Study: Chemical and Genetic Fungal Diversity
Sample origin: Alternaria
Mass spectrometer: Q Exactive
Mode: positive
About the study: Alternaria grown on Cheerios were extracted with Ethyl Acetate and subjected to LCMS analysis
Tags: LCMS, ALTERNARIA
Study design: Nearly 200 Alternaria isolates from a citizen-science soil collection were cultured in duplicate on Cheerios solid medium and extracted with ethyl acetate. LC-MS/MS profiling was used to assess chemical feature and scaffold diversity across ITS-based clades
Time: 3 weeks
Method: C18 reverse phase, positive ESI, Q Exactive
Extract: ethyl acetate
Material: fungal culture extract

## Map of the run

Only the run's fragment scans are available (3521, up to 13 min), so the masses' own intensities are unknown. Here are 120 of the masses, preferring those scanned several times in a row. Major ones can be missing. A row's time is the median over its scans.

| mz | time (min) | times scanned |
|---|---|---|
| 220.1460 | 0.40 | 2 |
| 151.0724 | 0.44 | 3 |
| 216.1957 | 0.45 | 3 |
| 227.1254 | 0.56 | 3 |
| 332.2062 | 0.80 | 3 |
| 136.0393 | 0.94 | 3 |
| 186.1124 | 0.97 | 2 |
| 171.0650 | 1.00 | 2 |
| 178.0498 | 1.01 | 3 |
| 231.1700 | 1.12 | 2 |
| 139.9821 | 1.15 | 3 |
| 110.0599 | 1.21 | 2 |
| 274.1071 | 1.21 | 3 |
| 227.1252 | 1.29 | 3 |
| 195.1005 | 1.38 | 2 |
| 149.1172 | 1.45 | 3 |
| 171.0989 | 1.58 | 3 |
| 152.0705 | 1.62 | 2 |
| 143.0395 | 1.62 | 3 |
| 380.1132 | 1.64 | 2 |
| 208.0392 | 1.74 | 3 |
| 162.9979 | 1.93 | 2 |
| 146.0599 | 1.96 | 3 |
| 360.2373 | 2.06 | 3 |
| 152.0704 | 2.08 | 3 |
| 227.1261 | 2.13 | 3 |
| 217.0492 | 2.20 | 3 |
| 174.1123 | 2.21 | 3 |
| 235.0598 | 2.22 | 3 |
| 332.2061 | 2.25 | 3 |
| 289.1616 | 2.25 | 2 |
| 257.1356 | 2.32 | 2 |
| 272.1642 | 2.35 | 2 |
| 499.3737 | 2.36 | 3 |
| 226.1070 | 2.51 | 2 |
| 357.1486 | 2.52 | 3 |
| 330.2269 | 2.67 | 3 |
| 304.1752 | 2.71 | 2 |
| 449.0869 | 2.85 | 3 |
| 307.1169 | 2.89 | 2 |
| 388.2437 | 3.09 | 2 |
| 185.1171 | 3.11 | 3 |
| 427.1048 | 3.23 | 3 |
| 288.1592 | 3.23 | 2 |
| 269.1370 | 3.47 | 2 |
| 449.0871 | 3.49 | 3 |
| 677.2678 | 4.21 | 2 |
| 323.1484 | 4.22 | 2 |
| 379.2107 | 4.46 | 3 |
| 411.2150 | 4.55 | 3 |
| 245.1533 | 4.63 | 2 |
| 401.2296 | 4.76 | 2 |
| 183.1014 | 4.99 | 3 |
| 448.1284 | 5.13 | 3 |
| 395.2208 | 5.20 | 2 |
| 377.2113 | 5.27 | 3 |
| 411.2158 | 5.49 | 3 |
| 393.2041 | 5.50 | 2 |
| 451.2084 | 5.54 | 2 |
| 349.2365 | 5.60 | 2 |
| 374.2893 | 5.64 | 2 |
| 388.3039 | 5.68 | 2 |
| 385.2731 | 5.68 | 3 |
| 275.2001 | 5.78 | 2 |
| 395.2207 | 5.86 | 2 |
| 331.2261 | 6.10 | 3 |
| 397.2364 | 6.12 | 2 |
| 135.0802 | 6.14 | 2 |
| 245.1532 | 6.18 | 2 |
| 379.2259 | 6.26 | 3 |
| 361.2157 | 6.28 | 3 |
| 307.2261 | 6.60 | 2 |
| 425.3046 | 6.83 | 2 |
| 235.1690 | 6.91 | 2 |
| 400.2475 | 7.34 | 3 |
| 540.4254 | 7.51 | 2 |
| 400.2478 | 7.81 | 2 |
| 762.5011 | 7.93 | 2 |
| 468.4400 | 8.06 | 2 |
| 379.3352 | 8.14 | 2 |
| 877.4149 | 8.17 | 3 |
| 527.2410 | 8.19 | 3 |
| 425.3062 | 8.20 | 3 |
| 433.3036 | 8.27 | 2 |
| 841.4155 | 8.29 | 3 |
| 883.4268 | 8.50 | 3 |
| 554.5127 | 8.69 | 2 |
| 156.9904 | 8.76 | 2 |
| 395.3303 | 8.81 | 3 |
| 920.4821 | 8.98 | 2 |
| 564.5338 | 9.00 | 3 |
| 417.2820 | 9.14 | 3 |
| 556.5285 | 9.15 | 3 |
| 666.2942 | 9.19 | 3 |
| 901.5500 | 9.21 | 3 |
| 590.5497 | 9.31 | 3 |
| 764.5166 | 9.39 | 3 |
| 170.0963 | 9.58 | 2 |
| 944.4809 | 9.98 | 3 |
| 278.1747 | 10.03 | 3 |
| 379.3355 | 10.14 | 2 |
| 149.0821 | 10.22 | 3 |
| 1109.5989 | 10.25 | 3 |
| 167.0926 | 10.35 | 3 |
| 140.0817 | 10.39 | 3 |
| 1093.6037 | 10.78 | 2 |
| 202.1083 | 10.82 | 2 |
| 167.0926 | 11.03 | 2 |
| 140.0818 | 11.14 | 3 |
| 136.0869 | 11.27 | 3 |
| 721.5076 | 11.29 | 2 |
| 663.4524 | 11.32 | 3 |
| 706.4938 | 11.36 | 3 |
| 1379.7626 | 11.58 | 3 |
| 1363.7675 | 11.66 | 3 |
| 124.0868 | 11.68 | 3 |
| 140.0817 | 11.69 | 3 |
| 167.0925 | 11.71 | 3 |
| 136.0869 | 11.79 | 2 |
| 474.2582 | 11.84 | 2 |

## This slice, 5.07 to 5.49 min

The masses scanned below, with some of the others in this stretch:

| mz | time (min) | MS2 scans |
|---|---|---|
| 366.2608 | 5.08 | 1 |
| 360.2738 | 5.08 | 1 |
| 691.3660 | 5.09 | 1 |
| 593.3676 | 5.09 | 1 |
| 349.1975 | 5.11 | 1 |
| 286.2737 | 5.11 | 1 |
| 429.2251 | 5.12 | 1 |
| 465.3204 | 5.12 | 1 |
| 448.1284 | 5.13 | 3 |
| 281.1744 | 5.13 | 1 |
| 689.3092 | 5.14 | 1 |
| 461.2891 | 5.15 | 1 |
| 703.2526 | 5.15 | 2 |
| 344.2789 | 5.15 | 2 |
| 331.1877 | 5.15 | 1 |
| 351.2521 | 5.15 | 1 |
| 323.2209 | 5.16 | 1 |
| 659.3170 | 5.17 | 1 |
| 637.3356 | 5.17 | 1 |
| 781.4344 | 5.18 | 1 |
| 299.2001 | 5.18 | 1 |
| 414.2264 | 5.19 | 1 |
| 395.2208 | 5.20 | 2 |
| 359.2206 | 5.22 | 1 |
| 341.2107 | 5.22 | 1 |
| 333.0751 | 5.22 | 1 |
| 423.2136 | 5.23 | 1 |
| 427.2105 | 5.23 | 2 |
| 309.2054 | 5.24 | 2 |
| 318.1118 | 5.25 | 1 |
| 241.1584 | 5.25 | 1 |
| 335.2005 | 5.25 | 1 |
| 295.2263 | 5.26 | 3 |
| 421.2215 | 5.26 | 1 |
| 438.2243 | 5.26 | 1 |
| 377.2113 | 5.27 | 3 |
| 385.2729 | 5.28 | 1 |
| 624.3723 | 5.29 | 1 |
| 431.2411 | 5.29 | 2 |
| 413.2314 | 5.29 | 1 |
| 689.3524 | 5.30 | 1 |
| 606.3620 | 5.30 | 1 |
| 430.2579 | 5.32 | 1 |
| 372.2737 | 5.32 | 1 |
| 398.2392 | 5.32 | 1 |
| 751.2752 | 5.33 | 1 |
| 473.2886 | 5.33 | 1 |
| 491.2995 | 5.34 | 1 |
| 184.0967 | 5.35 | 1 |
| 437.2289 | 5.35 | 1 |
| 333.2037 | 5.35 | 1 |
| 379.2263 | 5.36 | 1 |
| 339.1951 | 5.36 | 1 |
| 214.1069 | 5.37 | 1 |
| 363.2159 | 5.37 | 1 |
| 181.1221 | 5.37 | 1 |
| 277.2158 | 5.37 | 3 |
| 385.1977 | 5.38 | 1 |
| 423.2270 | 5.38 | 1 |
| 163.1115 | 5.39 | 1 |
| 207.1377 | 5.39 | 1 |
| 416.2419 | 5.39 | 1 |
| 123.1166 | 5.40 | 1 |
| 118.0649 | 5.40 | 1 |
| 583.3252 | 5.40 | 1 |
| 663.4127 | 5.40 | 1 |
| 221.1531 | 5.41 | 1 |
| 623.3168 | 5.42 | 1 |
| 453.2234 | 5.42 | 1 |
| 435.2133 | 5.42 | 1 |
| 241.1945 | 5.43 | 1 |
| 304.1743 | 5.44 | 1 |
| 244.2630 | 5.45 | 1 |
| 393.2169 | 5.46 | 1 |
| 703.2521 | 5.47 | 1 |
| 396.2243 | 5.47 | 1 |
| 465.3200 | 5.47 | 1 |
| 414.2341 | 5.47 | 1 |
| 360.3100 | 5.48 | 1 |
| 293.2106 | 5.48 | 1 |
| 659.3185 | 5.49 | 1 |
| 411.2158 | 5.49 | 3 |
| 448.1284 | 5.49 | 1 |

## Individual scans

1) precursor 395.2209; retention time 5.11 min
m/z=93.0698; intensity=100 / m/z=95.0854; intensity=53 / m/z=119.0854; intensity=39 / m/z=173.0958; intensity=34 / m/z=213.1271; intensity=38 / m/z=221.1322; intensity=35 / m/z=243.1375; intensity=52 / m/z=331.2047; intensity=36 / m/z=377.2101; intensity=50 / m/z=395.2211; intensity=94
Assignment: Ion formula C25H31O4+; adduct and structure open.
Annotated peaks: 93.0698 C7H9+; 95.0854 C7H11+; 119.0854 C9H11+; 173.0958 C12H13O+; 213.1271 C15H17O+; 221.1322 C17H17+; 243.1375 C16H19O2+; 331.2047 C24H27O+; 377.2101 C25H29O3+; 395.2211 C25H31O4+ (precursor)

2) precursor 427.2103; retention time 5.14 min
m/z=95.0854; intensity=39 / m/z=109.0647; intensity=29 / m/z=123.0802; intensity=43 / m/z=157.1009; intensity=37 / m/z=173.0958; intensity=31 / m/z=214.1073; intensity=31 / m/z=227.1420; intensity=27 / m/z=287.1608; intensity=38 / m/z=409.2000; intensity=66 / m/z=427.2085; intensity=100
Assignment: Ion formula C25H31O6+; adduct and structure open.
Annotated peaks: 95.0854 C7H11+; 109.0647 C7H9O+; 123.0802 C8H11O+; 157.1009 C12H13+; 173.0958 C12H13O+; 227.1420 C16H19O+; 409.2000 C25H29O5+; 427.2085 C25H31O6+ (precursor)

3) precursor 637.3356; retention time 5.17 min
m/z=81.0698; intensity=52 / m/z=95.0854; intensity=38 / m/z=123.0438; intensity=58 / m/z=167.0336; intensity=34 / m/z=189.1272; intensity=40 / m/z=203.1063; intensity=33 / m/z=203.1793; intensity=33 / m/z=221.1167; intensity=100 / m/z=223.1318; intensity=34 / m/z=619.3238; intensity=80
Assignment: Ranked ion formulas (unconfirmed): C37H49O9+ 0.89. Under C37H49O9+: assigned product ions: 619.3238 C37H47O8+, 223.1318 C13H19O3+, 221.1167 C13H17O3+, 203.1793 C15H23+, 203.1063 C13H15O2+, 189.1272 C13H17O+, 167.0336 C8H7O4+, 123.0438 C7H7O2+, 95.0854 C7H11+, 81.0698 C6H9+.

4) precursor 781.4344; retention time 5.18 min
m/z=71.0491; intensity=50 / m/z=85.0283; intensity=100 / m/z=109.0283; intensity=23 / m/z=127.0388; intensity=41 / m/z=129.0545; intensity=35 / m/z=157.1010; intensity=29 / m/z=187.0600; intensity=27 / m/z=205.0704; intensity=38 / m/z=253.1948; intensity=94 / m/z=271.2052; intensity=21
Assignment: C41H65O14+; most likely C41H64O14 as [M+H]+. No structure assigned. Class: Steroids and steroid derivatives.
Annotated peaks: 71.0491 C4H7O+; 85.0283 C4H5O2+; 109.0283 C6H5O2+; 127.0388 C6H7O3+; 129.0545 C6H9O3+; 157.1010 C12H13+; 187.0600 C8H11O5+; 205.0704 C8H13O6+; 253.1948 C19H25+; 271.2052 C19H27O+

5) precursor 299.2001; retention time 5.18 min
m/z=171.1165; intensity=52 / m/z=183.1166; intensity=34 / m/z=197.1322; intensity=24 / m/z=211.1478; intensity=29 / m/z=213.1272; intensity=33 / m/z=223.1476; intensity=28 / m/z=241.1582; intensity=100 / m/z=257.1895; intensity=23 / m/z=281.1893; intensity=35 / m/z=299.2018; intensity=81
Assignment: Ion formula C20H27O2+; adduct and structure open.
Annotated peaks: 171.1165 C13H15+; 183.1166 C14H15+; 197.1322 C15H17+; 211.1478 C16H19+; 213.1272 C15H17O+; 223.1476 C17H19+; 241.1582 C17H21O+; 257.1895 C18H25O+; 281.1893 C20H25O+; 299.2018 C20H27O2+ (precursor)

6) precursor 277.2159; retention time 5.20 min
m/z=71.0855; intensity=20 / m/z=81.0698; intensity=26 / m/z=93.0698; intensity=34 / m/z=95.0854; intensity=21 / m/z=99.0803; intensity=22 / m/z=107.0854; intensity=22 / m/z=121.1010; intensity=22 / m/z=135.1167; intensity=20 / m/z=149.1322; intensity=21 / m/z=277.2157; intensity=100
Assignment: Ion formula C18H29O2+; adduct and structure open.
Annotated peaks: 71.0855 C5H11+; 81.0698 C6H9+; 93.0698 C7H9+; 95.0854 C7H11+; 99.0803 C6H11O+; 107.0854 C8H11+; 121.1010 C9H13+; 135.1167 C10H15+; 149.1322 C11H17+; 277.2157 C18H29O2+ (precursor)

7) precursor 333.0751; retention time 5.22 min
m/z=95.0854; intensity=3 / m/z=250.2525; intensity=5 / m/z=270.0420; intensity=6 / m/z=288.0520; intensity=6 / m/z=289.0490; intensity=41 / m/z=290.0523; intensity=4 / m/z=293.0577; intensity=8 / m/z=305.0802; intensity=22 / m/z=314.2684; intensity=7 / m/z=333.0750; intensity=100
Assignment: C20H13O5+; most likely C20H12O5 as [M+H]+. No structure assigned.
Annotated peaks: 305.0802 C19H13O4+; 333.0750 C20H13O5+ (precursor)
Possible structures for C20H12O5 [M+H]+ (probability): 1,4,9-trihydroxy-1,2-dihydroperylene-3,10-dione, O=c1ccc2c3c(c4ccc(O)c5c(=O)ccc2c45)C(O)CC(O)=c13: 11%; something else: 89%

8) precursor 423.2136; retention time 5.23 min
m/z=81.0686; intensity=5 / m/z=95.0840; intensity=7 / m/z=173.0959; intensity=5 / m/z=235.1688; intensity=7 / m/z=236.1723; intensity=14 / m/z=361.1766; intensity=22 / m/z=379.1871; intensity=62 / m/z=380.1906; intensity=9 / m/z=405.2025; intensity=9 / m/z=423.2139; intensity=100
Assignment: C24H32NaO5+; most likely C24H32O5 as [M+Na]+. No structure assigned.
Annotated peaks: 173.0959 C12H13O+; 235.1688 C15H23O2+; 361.1766 C22H26NaO3+; 379.1871 C22H28NaO4+; 405.2025 C24H30NaO4+; 423.2139 C24H32NaO5+ (precursor)

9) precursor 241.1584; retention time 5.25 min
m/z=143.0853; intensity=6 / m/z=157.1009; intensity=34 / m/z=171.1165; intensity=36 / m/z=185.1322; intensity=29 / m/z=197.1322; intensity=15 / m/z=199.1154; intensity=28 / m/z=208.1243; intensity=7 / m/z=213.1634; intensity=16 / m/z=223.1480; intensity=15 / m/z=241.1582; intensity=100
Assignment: Ion formula C17H21O+; adduct and structure open.
Annotated peaks: 143.0853 C11H11+; 157.1009 C12H13+; 171.1165 C13H15+; 185.1322 C14H17+; 197.1322 C15H17+; 208.1243 C16H16+•; 213.1634 C16H21+; 223.1480 C17H19+; 241.1582 C17H21O+ (precursor)

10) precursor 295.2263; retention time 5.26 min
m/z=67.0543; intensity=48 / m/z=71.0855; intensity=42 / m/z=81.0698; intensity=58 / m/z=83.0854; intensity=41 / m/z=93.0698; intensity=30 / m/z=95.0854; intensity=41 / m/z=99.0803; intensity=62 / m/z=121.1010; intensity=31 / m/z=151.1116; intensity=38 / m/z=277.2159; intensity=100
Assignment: C18H31O3+; most likely C18H30O3 as [M+H]+. No structure assigned.
Annotated peaks: 67.0543 C5H7+; 71.0855 C5H11+; 81.0698 C6H9+; 83.0854 C6H11+; 93.0698 C7H9+; 95.0854 C7H11+; 99.0803 C6H11O+; 121.1010 C9H13+; 151.1116 C10H15O+; 277.2159 C18H29O2+

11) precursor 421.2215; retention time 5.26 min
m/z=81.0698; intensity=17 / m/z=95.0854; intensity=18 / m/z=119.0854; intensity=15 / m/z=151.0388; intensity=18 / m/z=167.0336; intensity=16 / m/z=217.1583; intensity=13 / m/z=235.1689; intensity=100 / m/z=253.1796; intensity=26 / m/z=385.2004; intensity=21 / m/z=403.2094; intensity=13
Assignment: C23H33O7+; most likely C23H32O7 as [M+H]+. No structure assigned.
Annotated peaks: 81.0698 C6H9+; 95.0854 C7H11+; 119.0854 C9H11+; 151.0388 C8H7O3+; 167.0336 C8H7O4+; 217.1583 C15H21O+; 235.1689 C15H23O2+; 253.1796 C15H25O3+; 385.2004 C23H29O5+

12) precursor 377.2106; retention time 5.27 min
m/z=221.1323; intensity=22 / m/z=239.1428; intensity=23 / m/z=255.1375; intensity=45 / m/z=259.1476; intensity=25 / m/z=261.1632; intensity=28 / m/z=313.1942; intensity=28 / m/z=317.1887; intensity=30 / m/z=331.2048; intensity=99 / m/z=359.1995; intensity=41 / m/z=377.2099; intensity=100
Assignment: Ion formula C25H29O3+; adduct and structure open.
Annotated peaks: 221.1323 C17H17+; 239.1428 C17H19O+; 255.1375 C17H19O2+; 259.1476 C20H19+; 261.1632 C20H21+; 313.1942 C24H25+; 317.1887 C23H25O+; 331.2048 C24H27O+; 359.1995 C25H27O2+; 377.2099 C25H29O3+ (precursor)

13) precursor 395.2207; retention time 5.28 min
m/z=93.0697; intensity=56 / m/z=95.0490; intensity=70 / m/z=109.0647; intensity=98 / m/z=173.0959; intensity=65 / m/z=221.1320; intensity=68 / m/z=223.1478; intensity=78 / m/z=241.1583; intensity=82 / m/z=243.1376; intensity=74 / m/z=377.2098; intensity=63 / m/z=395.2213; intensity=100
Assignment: Ion formula C25H31O4+; adduct and structure open.
Annotated peaks: 93.0697 C7H9+; 95.0490 C6H7O+; 109.0647 C7H9O+; 173.0959 C12H13O+; 221.1320 C17H17+; 223.1478 C17H19+; 241.1583 C17H21O+; 243.1376 C16H19O2+; 377.2098 C25H29O3+; 395.2213 C25H31O4+ (precursor)

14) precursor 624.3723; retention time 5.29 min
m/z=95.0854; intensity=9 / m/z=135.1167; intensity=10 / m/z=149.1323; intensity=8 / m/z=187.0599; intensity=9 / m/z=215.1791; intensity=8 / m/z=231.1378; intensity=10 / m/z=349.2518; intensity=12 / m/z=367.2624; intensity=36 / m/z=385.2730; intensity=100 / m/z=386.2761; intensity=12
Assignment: Small ions: 149.1323 C11H17+, 135.1167 C10H15+, 95.0854 C7H11+. Ranked ion formulas (unconfirmed): C33H54NO10+ 0.37.

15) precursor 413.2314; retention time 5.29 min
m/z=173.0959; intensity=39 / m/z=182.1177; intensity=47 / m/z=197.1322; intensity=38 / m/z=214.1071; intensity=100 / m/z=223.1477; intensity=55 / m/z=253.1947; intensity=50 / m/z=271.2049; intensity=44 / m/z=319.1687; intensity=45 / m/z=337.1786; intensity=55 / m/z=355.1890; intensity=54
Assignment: Ion formula C25H33O5+; adduct and structure open.
Annotated peaks: 173.0959 C12H13O+; 197.1322 C15H17+; 223.1477 C17H19+; 253.1947 C19H25+; 271.2049 C19H27O+; 319.1687 C22H23O2+; 337.1786 C22H25O3+; 355.1890 C22H27O4+

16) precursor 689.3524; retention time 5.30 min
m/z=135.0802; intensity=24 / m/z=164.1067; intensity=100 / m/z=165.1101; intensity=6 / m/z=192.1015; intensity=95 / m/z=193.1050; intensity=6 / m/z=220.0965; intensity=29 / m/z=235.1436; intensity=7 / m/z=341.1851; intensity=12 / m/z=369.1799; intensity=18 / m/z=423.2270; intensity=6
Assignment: Small ions: 164.1067 C10H14NO+, 135.0802 C9H11O+.

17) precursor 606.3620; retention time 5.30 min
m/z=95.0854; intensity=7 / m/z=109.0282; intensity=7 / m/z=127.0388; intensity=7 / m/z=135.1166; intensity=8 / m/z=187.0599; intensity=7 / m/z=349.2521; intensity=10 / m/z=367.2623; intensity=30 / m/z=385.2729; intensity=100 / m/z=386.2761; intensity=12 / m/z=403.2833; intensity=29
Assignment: Best ion formula, uncertain: C33H52NO9+.
Annotated peaks: 95.0854 C7H11+; 109.0282 C6H5O2+; 127.0388 C6H7O3+; 135.1166 C10H15+; 187.0599 C8H11O5+; 349.2521 C25H33O+; 367.2623 C25H35O2+; 385.2729 C25H37O3+; 403.2833 C25H39O4+

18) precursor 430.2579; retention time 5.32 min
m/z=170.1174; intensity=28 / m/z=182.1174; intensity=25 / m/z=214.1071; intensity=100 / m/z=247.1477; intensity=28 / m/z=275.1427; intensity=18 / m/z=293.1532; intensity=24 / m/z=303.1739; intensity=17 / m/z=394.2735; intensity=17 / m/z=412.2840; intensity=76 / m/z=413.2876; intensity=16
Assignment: Best ion formula, uncertain: C25H36NO5+.
Annotated peaks: 170.1174 C9H16NO2+; 182.1174 C10H16NO2+; 214.1071 C10H16NO4+; 303.1739 C22H23O+

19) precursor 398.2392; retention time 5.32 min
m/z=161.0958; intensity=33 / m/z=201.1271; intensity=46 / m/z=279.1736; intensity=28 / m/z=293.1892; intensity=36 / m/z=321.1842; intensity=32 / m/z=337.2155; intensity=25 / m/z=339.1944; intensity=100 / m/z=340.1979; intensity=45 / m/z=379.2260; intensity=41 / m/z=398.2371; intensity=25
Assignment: Best ion formula, uncertain: C25H33O4+. The selected precursor is its M+1 isotope peak.

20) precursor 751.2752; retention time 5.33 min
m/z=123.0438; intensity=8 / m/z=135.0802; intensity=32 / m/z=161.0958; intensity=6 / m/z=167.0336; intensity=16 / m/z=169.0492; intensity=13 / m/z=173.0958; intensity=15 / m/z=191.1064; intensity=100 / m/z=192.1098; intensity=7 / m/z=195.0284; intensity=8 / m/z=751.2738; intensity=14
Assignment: Ranked ion formulas (unconfirmed): C31H47N2O19+ 0.56. Under C31H47N2O19+: assigned ions: 195.0284 C9H7O5+, 191.1064 C12H15O2+, 173.0958 C12H13O+, 169.0492 C8H9O4+, 167.0336 C8H7O4+, 161.0958 C11H13O+, 135.0802 C9H11O+, 123.0438 C7H7O2+.

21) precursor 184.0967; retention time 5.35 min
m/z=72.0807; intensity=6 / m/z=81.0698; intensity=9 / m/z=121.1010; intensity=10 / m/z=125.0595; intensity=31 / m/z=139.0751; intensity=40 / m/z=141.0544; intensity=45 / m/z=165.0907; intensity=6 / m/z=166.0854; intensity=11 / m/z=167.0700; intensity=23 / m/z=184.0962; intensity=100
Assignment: C9H14NO3+; most likely C9H13NO3 as [M+H]+. No structure assigned.
Annotated peaks: 72.0807 C4H10N+; 81.0698 C6H9+; 125.0595 C7H9O2+; 139.0751 C8H11O2+; 141.0544 C7H9O3+; 166.0854 C9H12NO2+; 167.0700 C9H11O3+; 184.0962 C9H14NO3+ (precursor)
Possible structures for C9H13NO3 [M+H]+ (probability): 3-Aipta, CC(=O)C1=C(O)C(C(C)C)NC1=O: 20%; something else: 80%

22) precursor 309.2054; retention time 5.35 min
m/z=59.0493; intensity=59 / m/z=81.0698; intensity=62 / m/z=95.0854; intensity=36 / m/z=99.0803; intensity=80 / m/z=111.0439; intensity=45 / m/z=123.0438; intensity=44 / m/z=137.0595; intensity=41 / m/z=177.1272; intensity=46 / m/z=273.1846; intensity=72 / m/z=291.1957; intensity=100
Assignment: Ion formula C18H29O4+; adduct and structure open.
Annotated peaks: 59.0493 C3H7O+; 81.0698 C6H9+; 95.0854 C7H11+; 99.0803 C6H11O+; 111.0439 C6H7O2+; 123.0438 C7H7O2+; 137.0595 C8H9O2+; 177.1272 C12H17O+; 273.1846 C18H25O2+; 291.1957 C18H27O3+

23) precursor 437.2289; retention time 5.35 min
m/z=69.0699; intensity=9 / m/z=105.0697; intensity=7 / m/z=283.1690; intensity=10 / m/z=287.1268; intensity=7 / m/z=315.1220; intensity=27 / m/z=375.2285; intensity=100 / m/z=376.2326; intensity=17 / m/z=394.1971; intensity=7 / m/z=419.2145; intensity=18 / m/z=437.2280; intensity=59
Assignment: C25H34NaO5+; most likely C25H34O5 as [M+Na]+. No structure assigned.
Annotated peaks: 69.0699 C5H9+; 105.0697 C8H9+; 283.1690 C19H23O2+; 287.1268 C17H19O4+; 315.1220 C18H19O5+; 375.2285 C24H32NaO2+; 437.2280 C25H34NaO5+ (precursor)

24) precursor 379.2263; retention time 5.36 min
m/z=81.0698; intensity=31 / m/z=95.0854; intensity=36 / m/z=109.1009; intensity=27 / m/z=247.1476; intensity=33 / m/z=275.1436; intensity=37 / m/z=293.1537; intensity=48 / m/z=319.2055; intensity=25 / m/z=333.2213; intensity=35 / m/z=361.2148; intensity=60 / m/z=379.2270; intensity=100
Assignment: Ion formula C25H31O3+; adduct and structure open.
Annotated peaks: 81.0698 C6H9+; 95.0854 C7H11+; 109.1009 C8H13+; 247.1476 C19H19+; 275.1436 C20H19O+; 293.1537 C20H21O2+; 319.2055 C23H27O+; 333.2213 C24H29O+; 361.2148 C25H29O2+; 379.2270 C25H31O3+ (precursor)

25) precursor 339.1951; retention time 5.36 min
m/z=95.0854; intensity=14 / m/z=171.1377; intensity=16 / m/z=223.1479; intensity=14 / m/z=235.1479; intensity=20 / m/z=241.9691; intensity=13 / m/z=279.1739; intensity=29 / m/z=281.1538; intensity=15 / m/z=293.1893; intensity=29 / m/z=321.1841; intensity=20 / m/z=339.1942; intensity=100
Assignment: Ion formula C22H27O3+; adduct and structure open.
Annotated peaks: 95.0854 C7H11+; 171.1377 C10H19O2+; 223.1479 C17H19+; 235.1479 C18H19+; 279.1739 C20H23O+; 281.1538 C19H21O2+; 293.1893 C21H25O+; 321.1841 C22H25O2+; 339.1942 C22H27O3+ (precursor)

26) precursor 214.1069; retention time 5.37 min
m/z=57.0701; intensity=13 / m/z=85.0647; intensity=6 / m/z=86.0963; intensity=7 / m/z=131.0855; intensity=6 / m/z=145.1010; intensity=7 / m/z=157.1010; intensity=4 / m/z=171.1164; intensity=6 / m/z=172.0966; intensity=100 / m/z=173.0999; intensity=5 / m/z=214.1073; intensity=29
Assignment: Ion formula C10H16NO4+; adduct and structure open.
Annotated peaks: 57.0701 C4H9+; 85.0647 C5H9O+; 86.0963 C5H12N+; 172.0966 C8H14NO3+; 214.1073 C10H16NO4+ (precursor)

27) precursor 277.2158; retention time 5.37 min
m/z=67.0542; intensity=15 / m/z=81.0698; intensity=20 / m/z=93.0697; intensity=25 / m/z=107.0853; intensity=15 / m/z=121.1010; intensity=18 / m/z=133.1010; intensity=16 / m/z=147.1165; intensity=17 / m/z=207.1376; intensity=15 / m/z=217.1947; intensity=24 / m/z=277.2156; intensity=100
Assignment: Ion formula C18H29O2+; adduct and structure open. Class: Fatty Acyls.
Annotated peaks: 67.0542 C5H7+; 81.0698 C6H9+; 93.0697 C7H9+; 107.0853 C8H11+; 121.1010 C9H13+; 133.1010 C10H13+; 147.1165 C11H15+; 207.1376 C13H19O2+; 217.1947 C16H25+; 277.2156 C18H29O2+ (precursor)

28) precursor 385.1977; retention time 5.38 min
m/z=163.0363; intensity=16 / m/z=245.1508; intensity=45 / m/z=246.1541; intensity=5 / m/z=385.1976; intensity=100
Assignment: C21H30NaO5+; most likely C21H30O5 as [M+Na]+. No structure assigned.
Annotated peaks: 163.0363 C7H8NaO3+; 245.1508 C14H22NaO2+; 385.1976 C21H30NaO5+ (precursor)
Possible structures for C21H30O5 [M+Na]+ (probability): Talarolutin A, CC1CC(=O)C2=C(O1)OC1(C)CCC3C(C)(C)C(O)CC(=O)C3(C)C1C2: 6%; CC1CC(=O)C2=C(O1)OC1(C)CCC3(O)C(C)(C)CCC(=O)C3(C)C1C2: 4%; something else: 90%

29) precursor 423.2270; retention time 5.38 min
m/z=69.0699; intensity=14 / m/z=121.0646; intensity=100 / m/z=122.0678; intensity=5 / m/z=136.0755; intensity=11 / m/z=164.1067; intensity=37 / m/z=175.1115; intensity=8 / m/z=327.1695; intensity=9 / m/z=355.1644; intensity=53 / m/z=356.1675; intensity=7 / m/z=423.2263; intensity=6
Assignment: Likely Alternarizine B, COc1ccc(CC2C(=O)NC(Cc3ccc(OCC=C(C)C)cc3)C(=O)N2C)cc1 or a close isomer (C25H30N2O4, [M+H]+). Class: Carboxylic acids and derivatives.
Annotated peaks: 69.0699 C5H9+; 121.0646 C8H9O+; 136.0755 C8H10NO+; 164.1067 C10H14NO+; 175.1115 C12H15O+; 327.1695 C19H23N2O3+; 355.1644 C20H23N2O4+; 423.2263 C25H31N2O4+ (precursor)

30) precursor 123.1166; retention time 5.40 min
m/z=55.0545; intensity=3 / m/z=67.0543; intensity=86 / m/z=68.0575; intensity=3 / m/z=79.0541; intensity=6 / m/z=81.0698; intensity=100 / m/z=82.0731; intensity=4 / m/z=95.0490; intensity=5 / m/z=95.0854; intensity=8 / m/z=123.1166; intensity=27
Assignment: Ion formula C9H15+; adduct and structure open.
Annotated peaks: 67.0543 C5H7+; 79.0541 C6H7+; 81.0698 C6H9+; 95.0854 C7H11+; 123.1166 C9H15+ (precursor)

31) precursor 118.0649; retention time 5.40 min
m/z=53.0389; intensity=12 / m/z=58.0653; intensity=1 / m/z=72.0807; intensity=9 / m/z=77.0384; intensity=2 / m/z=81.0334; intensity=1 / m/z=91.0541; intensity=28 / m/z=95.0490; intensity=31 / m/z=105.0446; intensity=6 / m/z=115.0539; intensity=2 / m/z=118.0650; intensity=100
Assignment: Best ion formula, uncertain: C8H8N+.

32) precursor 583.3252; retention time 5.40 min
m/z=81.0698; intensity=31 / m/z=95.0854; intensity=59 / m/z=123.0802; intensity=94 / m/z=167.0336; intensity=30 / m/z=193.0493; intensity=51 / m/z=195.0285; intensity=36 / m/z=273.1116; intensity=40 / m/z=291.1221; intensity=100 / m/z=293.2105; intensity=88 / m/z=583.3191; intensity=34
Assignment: C34H47O8+; most likely C34H46O8 as [M+H]+. No structure assigned.
Annotated peaks: 81.0698 C6H9+; 95.0854 C7H11+; 123.0802 C8H11O+; 167.0336 C8H7O4+; 193.0493 C10H9O4+; 195.0285 C9H7O5+; 273.1116 C16H17O4+; 291.1221 C16H19O5+; 293.2105 C18H29O3+; 583.3191 C34H47O8+ (precursor)

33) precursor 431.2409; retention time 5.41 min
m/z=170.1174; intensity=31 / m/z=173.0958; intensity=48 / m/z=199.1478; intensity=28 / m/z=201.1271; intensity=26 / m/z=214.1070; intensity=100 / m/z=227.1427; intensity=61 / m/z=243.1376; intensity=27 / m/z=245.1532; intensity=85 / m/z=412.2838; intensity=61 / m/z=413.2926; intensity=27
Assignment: Best ion formula, uncertain: C25H35O6+. This scan alone may not settle the call.
Annotated peaks: 173.0958 C12H13O+; 199.1478 C15H19+; 201.1271 C14H17O+; 227.1427 C16H19O+; 243.1376 C16H19O2+; 245.1532 C16H21O2+

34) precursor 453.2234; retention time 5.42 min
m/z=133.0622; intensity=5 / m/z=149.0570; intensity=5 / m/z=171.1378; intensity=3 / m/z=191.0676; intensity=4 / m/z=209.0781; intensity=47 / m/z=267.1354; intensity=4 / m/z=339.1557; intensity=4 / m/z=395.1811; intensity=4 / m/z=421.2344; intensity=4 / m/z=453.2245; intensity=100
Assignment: Best ion formula, uncertain: C25H34NaO6+.
Annotated peaks: 133.0622 C7H10NaO+; 149.0570 C7H10NaO2+; 171.1378 C10H19O2+; 191.0676 C9H12NaO3+; 209.0781 C9H14NaO4+; 267.1354 C16H20NaO2+; 339.1557 C19H24NaO4+; 395.1811 C22H28NaO5+; 453.2245 C25H34NaO6+ (precursor)

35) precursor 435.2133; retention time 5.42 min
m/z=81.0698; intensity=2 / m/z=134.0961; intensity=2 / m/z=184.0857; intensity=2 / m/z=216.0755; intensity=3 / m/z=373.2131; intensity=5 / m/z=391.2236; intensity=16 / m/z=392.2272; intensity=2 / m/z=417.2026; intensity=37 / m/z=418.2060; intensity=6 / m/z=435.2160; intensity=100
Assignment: C25H32NaO5+; most likely C25H32O5 as [M+Na]+. No structure assigned. Another ion of the same compound would help confirm this.
Annotated peaks: 81.0698 C6H9+; 373.2131 C24H30NaO2+; 391.2236 C24H32NaO3+; 417.2026 C25H30NaO4+; 435.2160 C25H32NaO5+ (precursor)

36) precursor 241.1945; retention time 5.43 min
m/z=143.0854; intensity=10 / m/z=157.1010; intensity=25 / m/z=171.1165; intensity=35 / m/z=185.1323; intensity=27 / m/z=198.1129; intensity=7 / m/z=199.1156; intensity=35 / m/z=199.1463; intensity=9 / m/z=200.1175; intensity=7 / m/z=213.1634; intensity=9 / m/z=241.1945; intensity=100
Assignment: Ion formula C18H25+; adduct and structure open.
Annotated peaks: 143.0854 C11H11+; 157.1010 C12H13+; 171.1165 C13H15+; 185.1323 C14H17+; 213.1634 C16H21+; 241.1945 C18H25+ (precursor)
Possible structures for C18H24 [M+H]+ (probability): octadeca-1,3,5,7,9,11,13-heptaene, C=CC=CC=CC=CC=CC=CC=CCCCC: 7%; something else: 93%

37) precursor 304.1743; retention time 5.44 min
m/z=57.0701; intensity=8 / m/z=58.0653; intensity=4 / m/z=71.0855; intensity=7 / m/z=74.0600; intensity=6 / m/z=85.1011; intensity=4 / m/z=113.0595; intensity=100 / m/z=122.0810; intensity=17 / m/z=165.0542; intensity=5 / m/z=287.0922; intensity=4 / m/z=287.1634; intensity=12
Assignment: Tentatively C=C(C)C(=O)OCCOCCOCCOC(=O)C(=C)C (C14H22O6, [M+NH4]+).
Annotated peaks: 57.0701 C4H9+; 71.0855 C5H11+; 113.0595 C6H9O2+; 165.0542 C9H9O3+
Possible structures for C14H22O6 [M+NH4]+ (probability): C=C(C)C(=O)OCCOCCOCCOC(=O)C(=C)C: 51%; C=C(C)C(=O)OC(C)OC(C)OC(C)OC(=O)C(=C)C: 3%; something else: 46%

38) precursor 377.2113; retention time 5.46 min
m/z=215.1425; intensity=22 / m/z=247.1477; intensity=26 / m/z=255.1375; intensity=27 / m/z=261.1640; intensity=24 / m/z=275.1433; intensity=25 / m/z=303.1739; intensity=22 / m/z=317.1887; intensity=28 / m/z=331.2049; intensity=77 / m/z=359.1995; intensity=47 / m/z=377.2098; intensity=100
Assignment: Ion formula C25H29O3+; adduct and structure open.
Annotated peaks: 215.1425 C15H19O+; 247.1477 C19H19+; 255.1375 C17H19O2+; 261.1640 C20H21+; 275.1433 C20H19O+; 303.1739 C22H23O+; 317.1887 C23H25O+; 331.2049 C24H27O+; 359.1995 C25H27O2+; 377.2098 C25H29O3+ (precursor)

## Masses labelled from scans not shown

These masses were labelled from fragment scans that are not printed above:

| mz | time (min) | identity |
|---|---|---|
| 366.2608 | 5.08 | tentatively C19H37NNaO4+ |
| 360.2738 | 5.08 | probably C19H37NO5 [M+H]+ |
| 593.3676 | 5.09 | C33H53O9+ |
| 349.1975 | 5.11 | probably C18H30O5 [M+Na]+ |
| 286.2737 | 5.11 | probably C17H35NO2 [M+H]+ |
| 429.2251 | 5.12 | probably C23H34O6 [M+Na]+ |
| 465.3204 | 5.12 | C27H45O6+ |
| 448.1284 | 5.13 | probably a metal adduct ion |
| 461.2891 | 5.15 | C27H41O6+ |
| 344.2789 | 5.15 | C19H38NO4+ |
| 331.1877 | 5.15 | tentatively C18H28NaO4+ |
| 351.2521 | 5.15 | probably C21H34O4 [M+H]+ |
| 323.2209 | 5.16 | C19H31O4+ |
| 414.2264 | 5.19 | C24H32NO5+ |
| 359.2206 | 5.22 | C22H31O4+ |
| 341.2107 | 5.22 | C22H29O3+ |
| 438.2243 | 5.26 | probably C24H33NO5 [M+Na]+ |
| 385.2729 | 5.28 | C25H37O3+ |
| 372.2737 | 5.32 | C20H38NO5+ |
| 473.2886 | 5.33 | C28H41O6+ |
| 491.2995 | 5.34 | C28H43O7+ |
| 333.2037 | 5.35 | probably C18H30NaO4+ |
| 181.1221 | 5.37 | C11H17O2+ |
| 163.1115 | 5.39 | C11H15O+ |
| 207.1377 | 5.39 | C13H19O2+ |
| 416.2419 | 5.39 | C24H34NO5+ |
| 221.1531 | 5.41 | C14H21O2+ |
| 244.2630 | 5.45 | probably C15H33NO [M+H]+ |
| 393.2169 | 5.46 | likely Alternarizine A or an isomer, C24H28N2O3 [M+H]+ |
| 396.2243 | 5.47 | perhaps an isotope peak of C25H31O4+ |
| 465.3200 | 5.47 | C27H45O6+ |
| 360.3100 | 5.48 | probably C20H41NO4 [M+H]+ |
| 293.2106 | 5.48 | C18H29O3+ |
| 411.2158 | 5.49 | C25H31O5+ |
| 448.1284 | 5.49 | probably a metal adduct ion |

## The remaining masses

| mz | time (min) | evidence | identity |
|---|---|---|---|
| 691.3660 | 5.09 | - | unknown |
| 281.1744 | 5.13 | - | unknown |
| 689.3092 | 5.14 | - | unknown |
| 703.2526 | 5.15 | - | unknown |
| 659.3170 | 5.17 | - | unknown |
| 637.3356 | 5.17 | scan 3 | unknown |
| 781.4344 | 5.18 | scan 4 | probably C41H64O14 [M+H]+ |
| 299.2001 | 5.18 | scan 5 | C20H27O2+ |
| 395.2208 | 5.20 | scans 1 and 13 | C25H31O4+ |
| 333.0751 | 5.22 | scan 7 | probably C20H12O5 [M+H]+ |
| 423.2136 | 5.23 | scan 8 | probably C24H32O5 [M+Na]+ |
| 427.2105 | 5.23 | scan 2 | C25H31O6+ |
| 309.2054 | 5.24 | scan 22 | C18H29O4+ |
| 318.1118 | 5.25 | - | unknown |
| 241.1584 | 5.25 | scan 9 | C17H21O+ |
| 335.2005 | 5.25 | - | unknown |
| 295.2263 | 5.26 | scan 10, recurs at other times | probably C18H30O3 [M+H]+ (perhaps background, or a peak's tail) |
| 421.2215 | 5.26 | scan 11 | probably C23H32O7 [M+H]+ |
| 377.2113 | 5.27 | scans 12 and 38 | C25H29O3+ |
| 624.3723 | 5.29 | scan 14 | unknown |
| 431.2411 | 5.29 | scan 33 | tentatively C25H35O6+ |
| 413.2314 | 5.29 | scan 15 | C25H33O5+ |
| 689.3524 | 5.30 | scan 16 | unknown |
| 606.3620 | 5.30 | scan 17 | tentatively C33H52NO9+ |
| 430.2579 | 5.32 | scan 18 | tentatively C25H36NO5+ |
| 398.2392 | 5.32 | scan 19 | perhaps an isotope peak of C25H33O4+ |
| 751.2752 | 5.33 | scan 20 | unknown |
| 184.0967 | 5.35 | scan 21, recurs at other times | probably C9H13NO3 [M+H]+ (perhaps background, or a peak's tail) |
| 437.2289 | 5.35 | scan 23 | probably C25H34O5 [M+Na]+ |
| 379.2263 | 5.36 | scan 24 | C25H31O3+ |
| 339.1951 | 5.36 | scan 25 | C22H27O3+ |
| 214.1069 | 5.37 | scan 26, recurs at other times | C10H16NO4+ (perhaps background, or a peak's tail) |
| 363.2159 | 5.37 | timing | probably [M+H]+ of the molecule that gives 385.1977 (C21H30O5) |
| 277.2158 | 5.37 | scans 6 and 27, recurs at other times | C18H29O2+ (perhaps background, or a peak's tail) |
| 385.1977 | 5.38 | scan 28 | probably C21H30O5 [M+Na]+ |
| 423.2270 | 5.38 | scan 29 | likely Alternarizine B or an isomer, C25H30N2O4 [M+H]+ |
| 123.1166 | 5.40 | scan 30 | C9H15+ |
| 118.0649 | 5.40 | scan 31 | tentatively C8H8N+ |
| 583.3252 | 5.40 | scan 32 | probably C34H46O8 [M+H]+ |
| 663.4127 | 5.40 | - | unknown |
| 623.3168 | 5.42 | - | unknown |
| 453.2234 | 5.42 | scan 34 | tentatively C25H34NaO6+ |
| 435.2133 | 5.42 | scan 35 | probably C25H32O5 [M+Na]+ |
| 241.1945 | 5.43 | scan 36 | C18H25+ |
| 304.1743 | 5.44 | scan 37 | tentatively C=C(C)C(=O)OCCOCCOCCOC(=O)C(=C)C, C14H22O6 [M+NH4]+, usually a lab contaminant |
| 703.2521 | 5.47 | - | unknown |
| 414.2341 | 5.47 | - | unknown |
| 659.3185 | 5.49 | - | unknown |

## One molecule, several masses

- At 5.38 min, 2 masses probably come from one molecule, C21H30O5: 385.1977 [M+Na]+ and 363.2159 [M+H]+.